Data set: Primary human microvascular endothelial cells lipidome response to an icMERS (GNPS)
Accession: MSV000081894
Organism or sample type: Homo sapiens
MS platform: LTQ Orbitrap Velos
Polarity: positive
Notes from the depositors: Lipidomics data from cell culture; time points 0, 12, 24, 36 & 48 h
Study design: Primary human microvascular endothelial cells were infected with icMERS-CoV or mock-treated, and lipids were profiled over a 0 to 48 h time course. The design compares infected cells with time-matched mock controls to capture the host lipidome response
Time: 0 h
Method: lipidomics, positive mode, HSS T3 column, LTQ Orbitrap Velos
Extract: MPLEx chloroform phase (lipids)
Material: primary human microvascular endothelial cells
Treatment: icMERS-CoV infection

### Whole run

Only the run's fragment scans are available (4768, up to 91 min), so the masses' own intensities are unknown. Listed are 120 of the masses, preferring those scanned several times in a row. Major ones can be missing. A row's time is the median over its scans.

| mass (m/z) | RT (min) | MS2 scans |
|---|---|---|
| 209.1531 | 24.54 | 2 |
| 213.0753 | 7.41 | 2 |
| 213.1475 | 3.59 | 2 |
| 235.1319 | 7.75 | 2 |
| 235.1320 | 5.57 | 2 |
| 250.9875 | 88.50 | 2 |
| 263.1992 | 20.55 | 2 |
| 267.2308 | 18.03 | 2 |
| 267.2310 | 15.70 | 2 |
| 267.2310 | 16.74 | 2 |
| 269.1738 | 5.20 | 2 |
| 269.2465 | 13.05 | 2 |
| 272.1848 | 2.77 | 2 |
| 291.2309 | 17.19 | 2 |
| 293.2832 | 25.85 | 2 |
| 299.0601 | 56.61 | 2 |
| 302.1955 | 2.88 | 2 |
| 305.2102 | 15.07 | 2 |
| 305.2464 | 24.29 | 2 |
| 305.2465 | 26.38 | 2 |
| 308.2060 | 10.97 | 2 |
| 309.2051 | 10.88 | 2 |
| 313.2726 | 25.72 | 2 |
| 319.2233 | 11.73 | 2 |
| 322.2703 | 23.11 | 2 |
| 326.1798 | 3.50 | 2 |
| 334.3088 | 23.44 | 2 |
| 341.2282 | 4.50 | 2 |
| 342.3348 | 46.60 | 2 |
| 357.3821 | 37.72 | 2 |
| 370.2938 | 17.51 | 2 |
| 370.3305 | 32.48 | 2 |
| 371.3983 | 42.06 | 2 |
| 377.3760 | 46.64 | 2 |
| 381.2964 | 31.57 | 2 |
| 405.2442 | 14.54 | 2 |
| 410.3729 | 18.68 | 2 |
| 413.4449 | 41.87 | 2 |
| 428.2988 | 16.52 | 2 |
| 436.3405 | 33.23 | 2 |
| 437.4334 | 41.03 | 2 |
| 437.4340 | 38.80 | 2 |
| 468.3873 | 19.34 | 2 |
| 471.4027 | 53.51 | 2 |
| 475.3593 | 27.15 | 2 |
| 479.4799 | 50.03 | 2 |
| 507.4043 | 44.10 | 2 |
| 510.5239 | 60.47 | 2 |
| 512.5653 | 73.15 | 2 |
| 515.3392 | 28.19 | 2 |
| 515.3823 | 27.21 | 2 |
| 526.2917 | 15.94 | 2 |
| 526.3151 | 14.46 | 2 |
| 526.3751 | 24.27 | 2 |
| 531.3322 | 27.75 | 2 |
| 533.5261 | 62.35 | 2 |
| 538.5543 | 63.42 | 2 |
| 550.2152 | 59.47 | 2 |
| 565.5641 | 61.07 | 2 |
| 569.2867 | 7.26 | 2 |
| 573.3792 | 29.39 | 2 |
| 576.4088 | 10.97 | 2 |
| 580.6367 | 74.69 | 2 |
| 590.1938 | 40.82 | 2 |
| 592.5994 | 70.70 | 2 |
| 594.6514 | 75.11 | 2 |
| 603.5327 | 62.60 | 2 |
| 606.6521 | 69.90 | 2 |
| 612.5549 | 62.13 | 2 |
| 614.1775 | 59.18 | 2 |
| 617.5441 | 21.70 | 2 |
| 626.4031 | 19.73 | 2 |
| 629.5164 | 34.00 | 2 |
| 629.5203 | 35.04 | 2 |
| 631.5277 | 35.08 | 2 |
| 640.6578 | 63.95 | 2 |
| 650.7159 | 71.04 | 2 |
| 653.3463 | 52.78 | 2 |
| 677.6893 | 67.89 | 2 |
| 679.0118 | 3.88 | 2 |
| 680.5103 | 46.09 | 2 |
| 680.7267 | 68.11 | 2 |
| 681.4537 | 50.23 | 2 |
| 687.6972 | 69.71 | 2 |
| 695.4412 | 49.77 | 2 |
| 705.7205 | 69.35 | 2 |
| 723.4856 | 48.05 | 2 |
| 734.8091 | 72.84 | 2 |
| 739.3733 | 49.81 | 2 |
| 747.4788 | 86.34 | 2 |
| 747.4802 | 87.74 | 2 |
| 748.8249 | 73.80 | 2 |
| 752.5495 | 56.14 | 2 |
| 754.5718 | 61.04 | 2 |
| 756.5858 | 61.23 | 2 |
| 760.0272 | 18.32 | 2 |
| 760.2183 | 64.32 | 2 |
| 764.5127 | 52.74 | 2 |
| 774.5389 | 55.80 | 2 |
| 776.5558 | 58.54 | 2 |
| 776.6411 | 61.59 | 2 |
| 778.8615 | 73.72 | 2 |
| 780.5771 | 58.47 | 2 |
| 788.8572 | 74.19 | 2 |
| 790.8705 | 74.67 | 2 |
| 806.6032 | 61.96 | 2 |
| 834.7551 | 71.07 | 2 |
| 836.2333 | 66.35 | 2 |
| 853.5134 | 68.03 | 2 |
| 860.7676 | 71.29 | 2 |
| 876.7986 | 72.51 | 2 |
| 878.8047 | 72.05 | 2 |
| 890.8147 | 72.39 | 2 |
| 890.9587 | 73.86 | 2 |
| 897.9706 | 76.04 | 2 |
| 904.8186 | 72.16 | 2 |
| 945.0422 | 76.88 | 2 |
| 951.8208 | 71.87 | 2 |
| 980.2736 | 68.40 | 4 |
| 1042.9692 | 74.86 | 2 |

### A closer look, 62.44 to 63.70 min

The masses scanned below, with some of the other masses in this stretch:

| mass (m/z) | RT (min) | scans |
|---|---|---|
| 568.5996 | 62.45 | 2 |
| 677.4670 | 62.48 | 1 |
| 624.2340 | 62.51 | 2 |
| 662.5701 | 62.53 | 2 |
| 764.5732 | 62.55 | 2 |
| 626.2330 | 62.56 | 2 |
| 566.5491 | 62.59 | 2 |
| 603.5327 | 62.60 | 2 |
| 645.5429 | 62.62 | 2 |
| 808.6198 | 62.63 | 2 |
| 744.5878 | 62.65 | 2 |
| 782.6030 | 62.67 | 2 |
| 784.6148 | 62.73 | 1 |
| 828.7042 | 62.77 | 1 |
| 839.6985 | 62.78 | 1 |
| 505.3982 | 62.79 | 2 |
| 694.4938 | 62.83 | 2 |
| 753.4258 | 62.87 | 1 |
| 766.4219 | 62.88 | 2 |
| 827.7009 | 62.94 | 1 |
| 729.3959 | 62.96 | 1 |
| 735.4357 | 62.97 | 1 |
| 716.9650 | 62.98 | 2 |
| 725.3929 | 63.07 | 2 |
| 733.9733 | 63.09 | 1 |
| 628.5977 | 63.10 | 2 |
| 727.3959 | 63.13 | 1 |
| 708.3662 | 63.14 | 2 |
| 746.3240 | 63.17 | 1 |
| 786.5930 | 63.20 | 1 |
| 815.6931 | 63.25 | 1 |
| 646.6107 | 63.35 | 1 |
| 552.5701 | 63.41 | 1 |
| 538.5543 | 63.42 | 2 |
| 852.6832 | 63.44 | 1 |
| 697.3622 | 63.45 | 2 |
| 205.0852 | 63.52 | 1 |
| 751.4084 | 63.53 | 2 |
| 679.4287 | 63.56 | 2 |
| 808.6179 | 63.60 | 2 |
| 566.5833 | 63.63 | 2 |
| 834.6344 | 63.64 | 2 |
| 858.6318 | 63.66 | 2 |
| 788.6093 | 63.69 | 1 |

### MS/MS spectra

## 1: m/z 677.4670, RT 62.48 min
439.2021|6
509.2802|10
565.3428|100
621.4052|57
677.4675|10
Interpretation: Best ion formula, uncertain: C43H66O4P+.
Peaks:
  439.2021 C26H32O4P+
  509.2802 C31H42O4P+
  565.3428 C35H50O4P+
  621.4052 C39H58O4P+ (C4H8 lost)
  677.4675 C43H66O4P+ (precursor)

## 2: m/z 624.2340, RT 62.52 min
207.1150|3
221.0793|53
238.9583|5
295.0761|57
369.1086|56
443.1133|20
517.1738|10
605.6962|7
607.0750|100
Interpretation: Reads as siloxane background ion. This scan alone may not settle the call.

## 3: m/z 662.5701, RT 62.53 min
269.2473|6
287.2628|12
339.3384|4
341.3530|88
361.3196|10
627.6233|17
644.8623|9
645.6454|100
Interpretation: Ion formula C41H76NO5+; adduct and structure open. This scan alone may not settle the call. Some main peaks are unassigned, so the spectrum may be mixed.

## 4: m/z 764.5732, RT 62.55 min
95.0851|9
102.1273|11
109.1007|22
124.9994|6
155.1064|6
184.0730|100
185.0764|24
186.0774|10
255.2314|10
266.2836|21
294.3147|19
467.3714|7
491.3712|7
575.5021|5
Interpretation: By mass alone: 155.1064 C9H15O2+, 109.1007 C8H13+, 102.1273 C6H16N+, 95.0851 C7H11+. No confident formula. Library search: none.

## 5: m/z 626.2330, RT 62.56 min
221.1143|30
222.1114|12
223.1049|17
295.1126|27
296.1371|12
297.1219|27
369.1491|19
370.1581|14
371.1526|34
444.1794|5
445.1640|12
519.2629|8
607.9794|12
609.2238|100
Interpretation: Reads as siloxane background ion. This scan alone may not settle the call.

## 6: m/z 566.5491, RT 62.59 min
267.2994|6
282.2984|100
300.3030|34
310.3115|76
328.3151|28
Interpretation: Ion formula C36H72NO3+; adduct and structure open. This scan alone may not settle the call. Some main peaks are unassigned, so the spectrum may be mixed.

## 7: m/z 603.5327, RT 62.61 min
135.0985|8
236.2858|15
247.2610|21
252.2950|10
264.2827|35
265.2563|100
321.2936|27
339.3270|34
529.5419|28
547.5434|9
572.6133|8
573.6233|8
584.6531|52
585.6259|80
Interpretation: Best ion formula, uncertain: C39H71O4+.

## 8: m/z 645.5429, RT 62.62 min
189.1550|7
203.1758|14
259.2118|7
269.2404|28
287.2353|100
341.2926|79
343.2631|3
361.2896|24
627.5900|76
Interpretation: C41H73O5+; most likely C41H72O5 as [M+H]+. No structure assigned. Some main peaks are unassigned, so the spectrum may be mixed.

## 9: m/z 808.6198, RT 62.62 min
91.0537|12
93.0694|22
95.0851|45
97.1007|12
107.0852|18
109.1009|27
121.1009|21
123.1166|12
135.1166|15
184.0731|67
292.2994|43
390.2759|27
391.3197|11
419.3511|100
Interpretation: Best ion formula, uncertain: C47H87NO7P+. Class: Glycerophospholipids.
Peaks:
  91.0537 C7H7+
  93.0694 C7H9+
  95.0851 C7H11+
  97.1007 C7H13+
  107.0852 C8H11+
  109.1009 C8H13+
  121.1009 C9H13+
  123.1166 C9H15+
  135.1166 C10H15+
  184.0731 C5H15NO4P+
  292.2994 C20H38N+
  390.2759 C20H41NO4P+
  391.3197 C25H43O3+
  419.3511 C27H47O3+

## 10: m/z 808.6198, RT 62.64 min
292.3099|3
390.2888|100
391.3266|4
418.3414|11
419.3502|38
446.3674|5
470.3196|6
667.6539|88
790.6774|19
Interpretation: Best ion formula, uncertain: C47H87NO7P+. Class: Glycerophospholipids. This scan alone may not settle the call.
Peaks:
  419.3502 C27H47O3+

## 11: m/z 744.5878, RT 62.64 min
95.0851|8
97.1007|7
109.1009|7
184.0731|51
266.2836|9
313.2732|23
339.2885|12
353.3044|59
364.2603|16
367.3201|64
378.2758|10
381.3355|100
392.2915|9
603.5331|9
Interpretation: ether phosphatidylcholine; PC O-34:2; C42H82NO7P; [M+H]+. Only the total of carbons and double bonds is known.
Peaks:
  95.0851 C7H11+
  97.1007 C7H13+
  109.1009 C8H13+
  184.0731 C5H15NO4P+
  266.2836 C18H36N+
  313.2732 C19H37O3+
  339.2885 C21H39O3+
  353.3044 C22H41O3+
  364.2603 C18H39NO4P+
  367.3201 C23H43O3+
  378.2758 C19H41NO4P+
  381.3355 C24H45O3+
  392.2915 C20H43NO4P+
  603.5331 C39H71O4+

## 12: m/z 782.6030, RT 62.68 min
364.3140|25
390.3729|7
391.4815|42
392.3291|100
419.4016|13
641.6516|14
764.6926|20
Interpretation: Best ion formula, uncertain: C45H85NO7P+. Class: Glycerophospholipids.
Peaks:
  390.3729 C26H48NO+

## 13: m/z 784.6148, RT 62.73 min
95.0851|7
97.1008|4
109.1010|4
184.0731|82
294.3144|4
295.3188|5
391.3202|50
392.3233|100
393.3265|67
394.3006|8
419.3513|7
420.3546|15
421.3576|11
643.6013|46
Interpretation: The ion is best explained as C45H87NO7P+.
Peaks:
  95.0851 C7H11+
  97.1008 C7H13+
  109.1010 C8H13+
  184.0731 C5H15NO4P+
  391.3202 C25H43O3+
  419.3513 C27H47O3+
  643.6013 C43H79O3+

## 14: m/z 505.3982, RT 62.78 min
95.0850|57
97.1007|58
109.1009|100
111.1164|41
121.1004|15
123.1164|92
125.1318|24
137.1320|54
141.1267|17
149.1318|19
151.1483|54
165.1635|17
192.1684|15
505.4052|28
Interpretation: Formula candidates: C30H53N2O4+, score 0.69. The first would be C30H52N2O4 as [M+H]+. Assuming C30H53N2O4+: assigned product ions: 165.1635 C12H21+, 151.1483 C11H19+, 149.1318 C11H17+, 141.1267 C9H17O+, 137.1320 C10H17+, 125.1318 C9H17+, 123.1164 C9H15+, 121.1004 C9H13+, 111.1164 C8H15+, 109.1009 C8H13+, 97.1007 C7H13+, 95.0850 C7H11+. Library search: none.

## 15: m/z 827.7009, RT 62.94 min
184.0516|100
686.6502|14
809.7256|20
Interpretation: Tentatively the lipid HexCer 42:2;O2 (C48H91NO8, [M+NH4]+). This scan alone may not settle the call.
Peaks:
  184.0516 C12H8O2+•

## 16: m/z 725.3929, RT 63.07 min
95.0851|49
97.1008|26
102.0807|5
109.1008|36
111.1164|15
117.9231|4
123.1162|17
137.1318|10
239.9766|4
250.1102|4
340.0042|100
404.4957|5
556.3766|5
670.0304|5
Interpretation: By mass alone: 137.1318 C10H17+, 123.1162 C9H15+, 111.1164 C8H15+, 109.1008 C8H13+, 97.1008 C7H13+, 95.0851 C7H11+. No confident formula. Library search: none.

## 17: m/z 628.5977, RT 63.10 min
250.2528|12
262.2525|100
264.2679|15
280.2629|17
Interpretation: Tentatively the lipid Cer 42:3;O2 (C42H79NO3, [M+H-H2O]+).
Peaks:
  250.2528 C17H32N+
  262.2525 C18H32N+
  264.2679 C18H34N+
  280.2629 C18H34NO+

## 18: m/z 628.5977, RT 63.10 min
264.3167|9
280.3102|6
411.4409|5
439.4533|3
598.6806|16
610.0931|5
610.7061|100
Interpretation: Ion formula C42H78NO2+; adduct and structure open. This scan alone may not settle the call. Some main peaks are unassigned, so the spectrum may be mixed.

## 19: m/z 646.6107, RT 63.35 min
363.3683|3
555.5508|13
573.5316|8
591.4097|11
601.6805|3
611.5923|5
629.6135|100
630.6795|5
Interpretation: Best ion formula, uncertain: C42H80NO3+.

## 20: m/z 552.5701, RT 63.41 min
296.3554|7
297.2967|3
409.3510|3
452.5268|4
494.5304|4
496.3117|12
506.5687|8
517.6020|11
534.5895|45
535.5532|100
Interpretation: Best ion formula, uncertain: C36H74NO2+. This scan alone may not settle the call.

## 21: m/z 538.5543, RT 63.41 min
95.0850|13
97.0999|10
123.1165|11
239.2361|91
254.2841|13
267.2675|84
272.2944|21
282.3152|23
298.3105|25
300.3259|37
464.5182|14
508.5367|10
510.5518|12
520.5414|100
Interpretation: C35H72NO2+; most likely C35H71NO2 as [M+H]+. No structure assigned.
Peaks:
  95.0850 C7H11+
  97.0999 C7H13+
  123.1165 C9H15+
  239.2361 C16H31O+
  254.2841 C17H36N+
  267.2675 C18H35O+
  272.2944 C17H38NO+
  282.3152 C19H40N+
  298.3105 C19H40NO+
  300.3259 C19H42NO+
  464.5182 C32H66N+ (C3H6O2 lost)
Candidates for C35H71NO2 [M+H]+, with the chance of each:
  14% 2-(heptadecylamino)octadec-4-ene-1,3-diol, CCCCCCCCCCCCCC=CC(O)C(CO)NCCCCCCCCCCCCCCCCC
  86% none of these

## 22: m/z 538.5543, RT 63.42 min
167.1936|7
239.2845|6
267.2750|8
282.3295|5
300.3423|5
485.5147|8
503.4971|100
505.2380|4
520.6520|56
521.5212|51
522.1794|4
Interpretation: Ion formula C35H72NO2+; adduct and structure open. This scan alone may not settle the call.

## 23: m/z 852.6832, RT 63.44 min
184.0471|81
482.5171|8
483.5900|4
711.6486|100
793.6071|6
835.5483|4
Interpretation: Best ion formula, uncertain: C50H95NO7P+. This scan alone may not settle the call.

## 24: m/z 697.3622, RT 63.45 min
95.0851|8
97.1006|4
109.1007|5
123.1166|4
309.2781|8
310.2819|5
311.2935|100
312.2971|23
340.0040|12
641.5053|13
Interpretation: Formula candidates: C32H57O16+, score 0.60. The first would be C32H56O16 as [M+H]+. Assuming C32H57O16+: assigned product ions: 311.2935 C20H39O2+, 309.2781 C20H37O2+, 109.1007 C8H13+, 95.0851 C7H11+. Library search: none.

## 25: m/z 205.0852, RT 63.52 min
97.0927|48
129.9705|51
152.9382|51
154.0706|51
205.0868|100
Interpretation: Best ion formula, uncertain: C12H13O3+.

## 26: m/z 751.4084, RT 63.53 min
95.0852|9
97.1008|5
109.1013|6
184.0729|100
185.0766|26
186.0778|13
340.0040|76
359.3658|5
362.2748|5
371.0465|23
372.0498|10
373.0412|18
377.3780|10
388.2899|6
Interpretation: By mass alone: 109.1013 C8H13+, 97.1008 C7H13+, 95.0852 C7H11+. No confident formula. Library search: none.

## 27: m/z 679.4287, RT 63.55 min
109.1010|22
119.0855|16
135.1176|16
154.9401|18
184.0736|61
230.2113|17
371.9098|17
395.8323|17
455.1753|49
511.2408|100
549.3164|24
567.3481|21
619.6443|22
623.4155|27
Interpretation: By mass alone: 119.0855 C9H11+, 109.1010 C8H13+. No confident formula. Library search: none.

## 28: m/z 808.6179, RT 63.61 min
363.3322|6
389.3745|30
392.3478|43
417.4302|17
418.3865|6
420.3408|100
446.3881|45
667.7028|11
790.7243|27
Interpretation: Ion formula C47H87NO7P+; adduct and structure open. This scan alone may not settle the call.

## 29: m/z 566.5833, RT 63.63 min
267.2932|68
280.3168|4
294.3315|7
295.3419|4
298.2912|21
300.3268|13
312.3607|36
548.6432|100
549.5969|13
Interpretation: Ion formula C37H76NO2+; adduct and structure open. This scan alone may not settle the call.

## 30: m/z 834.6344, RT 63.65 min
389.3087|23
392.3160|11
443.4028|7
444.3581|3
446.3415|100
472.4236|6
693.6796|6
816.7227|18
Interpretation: Ion formula C49H89NO7P+; adduct and structure open. Class: Glycerophospholipids. This scan alone may not settle the call.
Peaks:
  392.3160 C24H42NO3+
  446.3415 C31H44NO+

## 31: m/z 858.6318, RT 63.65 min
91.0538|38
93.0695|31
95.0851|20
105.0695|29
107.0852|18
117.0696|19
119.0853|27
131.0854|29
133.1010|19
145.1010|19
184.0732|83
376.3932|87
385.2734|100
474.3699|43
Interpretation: Ion formula C51H89NO7P+; adduct and structure open. Class: Glycerophospholipids.
Peaks:
  91.0538 C7H7+
  93.0695 C7H9+
  95.0851 C7H11+
  105.0695 C8H9+
  107.0852 C8H11+
  117.0696 C9H9+
  119.0853 C9H11+
  131.0854 C10H11+
  133.1010 C10H13+
  145.1010 C11H13+
  184.0732 C5H15NO4P+
  376.3932 C26H50N+
  385.2734 C25H37O3+
  474.3699 C26H53NO4P+

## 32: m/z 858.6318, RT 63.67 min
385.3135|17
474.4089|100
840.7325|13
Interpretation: Ion formula C51H89NO7P+; adduct and structure open. Class: Glycerophospholipids. This scan alone may not settle the call.
Peaks:
  474.4089 C34H52N+

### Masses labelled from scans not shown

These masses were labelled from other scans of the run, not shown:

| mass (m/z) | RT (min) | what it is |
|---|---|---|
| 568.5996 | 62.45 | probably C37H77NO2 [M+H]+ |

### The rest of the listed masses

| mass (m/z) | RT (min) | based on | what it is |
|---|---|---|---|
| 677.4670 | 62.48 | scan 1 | tentatively C43H66O4P+ |
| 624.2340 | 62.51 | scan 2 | probably a siloxane background ion |
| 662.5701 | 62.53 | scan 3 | probably C41H76NO5+ (the spectrum may be mixed) |
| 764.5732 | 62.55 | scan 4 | unknown |
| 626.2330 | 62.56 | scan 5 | probably a siloxane background ion |
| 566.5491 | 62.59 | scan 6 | probably C36H72NO3+ (the spectrum may be mixed) |
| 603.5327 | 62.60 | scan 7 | tentatively C39H71O4+ |
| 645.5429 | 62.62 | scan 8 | probably C41H72O5 [M+H]+ (the spectrum may be mixed) |
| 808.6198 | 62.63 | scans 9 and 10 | tentatively C47H87NO7P+ |
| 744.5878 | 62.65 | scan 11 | PC O-34:2, C42H82NO7P [M+H]+ |
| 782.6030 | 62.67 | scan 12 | tentatively C45H85NO7P+ |
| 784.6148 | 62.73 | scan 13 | C45H87NO7P+ |
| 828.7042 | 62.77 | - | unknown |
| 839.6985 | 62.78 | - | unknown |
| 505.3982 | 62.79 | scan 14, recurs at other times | unknown (perhaps background, or a peak's tail) |
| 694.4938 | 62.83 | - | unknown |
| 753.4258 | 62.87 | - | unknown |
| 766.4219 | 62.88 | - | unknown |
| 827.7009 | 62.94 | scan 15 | tentatively HexCer 42:2;O2, C48H91NO8 [M+NH4]+ |
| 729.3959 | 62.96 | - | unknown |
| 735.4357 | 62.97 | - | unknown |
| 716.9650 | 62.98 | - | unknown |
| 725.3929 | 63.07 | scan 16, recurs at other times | unknown (perhaps background, or a peak's tail) |
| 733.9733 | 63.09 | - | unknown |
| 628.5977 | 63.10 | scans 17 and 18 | tentatively Cer 42:3;O2, C42H79NO3 [M+H-H2O]+ |
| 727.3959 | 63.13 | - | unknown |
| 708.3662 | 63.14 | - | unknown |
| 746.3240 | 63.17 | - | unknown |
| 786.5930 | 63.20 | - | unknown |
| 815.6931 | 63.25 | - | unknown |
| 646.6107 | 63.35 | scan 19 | tentatively C42H80NO3+ |
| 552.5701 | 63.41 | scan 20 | tentatively C36H74NO2+ |
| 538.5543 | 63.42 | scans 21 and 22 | probably C35H71NO2 [M+H]+ |
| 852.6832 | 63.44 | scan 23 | tentatively C50H95NO7P+ |
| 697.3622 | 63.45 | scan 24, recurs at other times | unknown (perhaps background, or a peak's tail) |
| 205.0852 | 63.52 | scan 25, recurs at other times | tentatively C12H13O3+ (perhaps background, or a peak's tail) |
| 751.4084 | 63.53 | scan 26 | unknown |
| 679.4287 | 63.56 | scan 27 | unknown |
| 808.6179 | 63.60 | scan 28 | probably C47H87NO7P+ |
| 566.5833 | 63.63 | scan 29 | probably C37H76NO2+ |
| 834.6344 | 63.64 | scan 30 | probably C49H89NO7P+ |
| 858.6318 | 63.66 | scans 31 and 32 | C51H89NO7P+ |
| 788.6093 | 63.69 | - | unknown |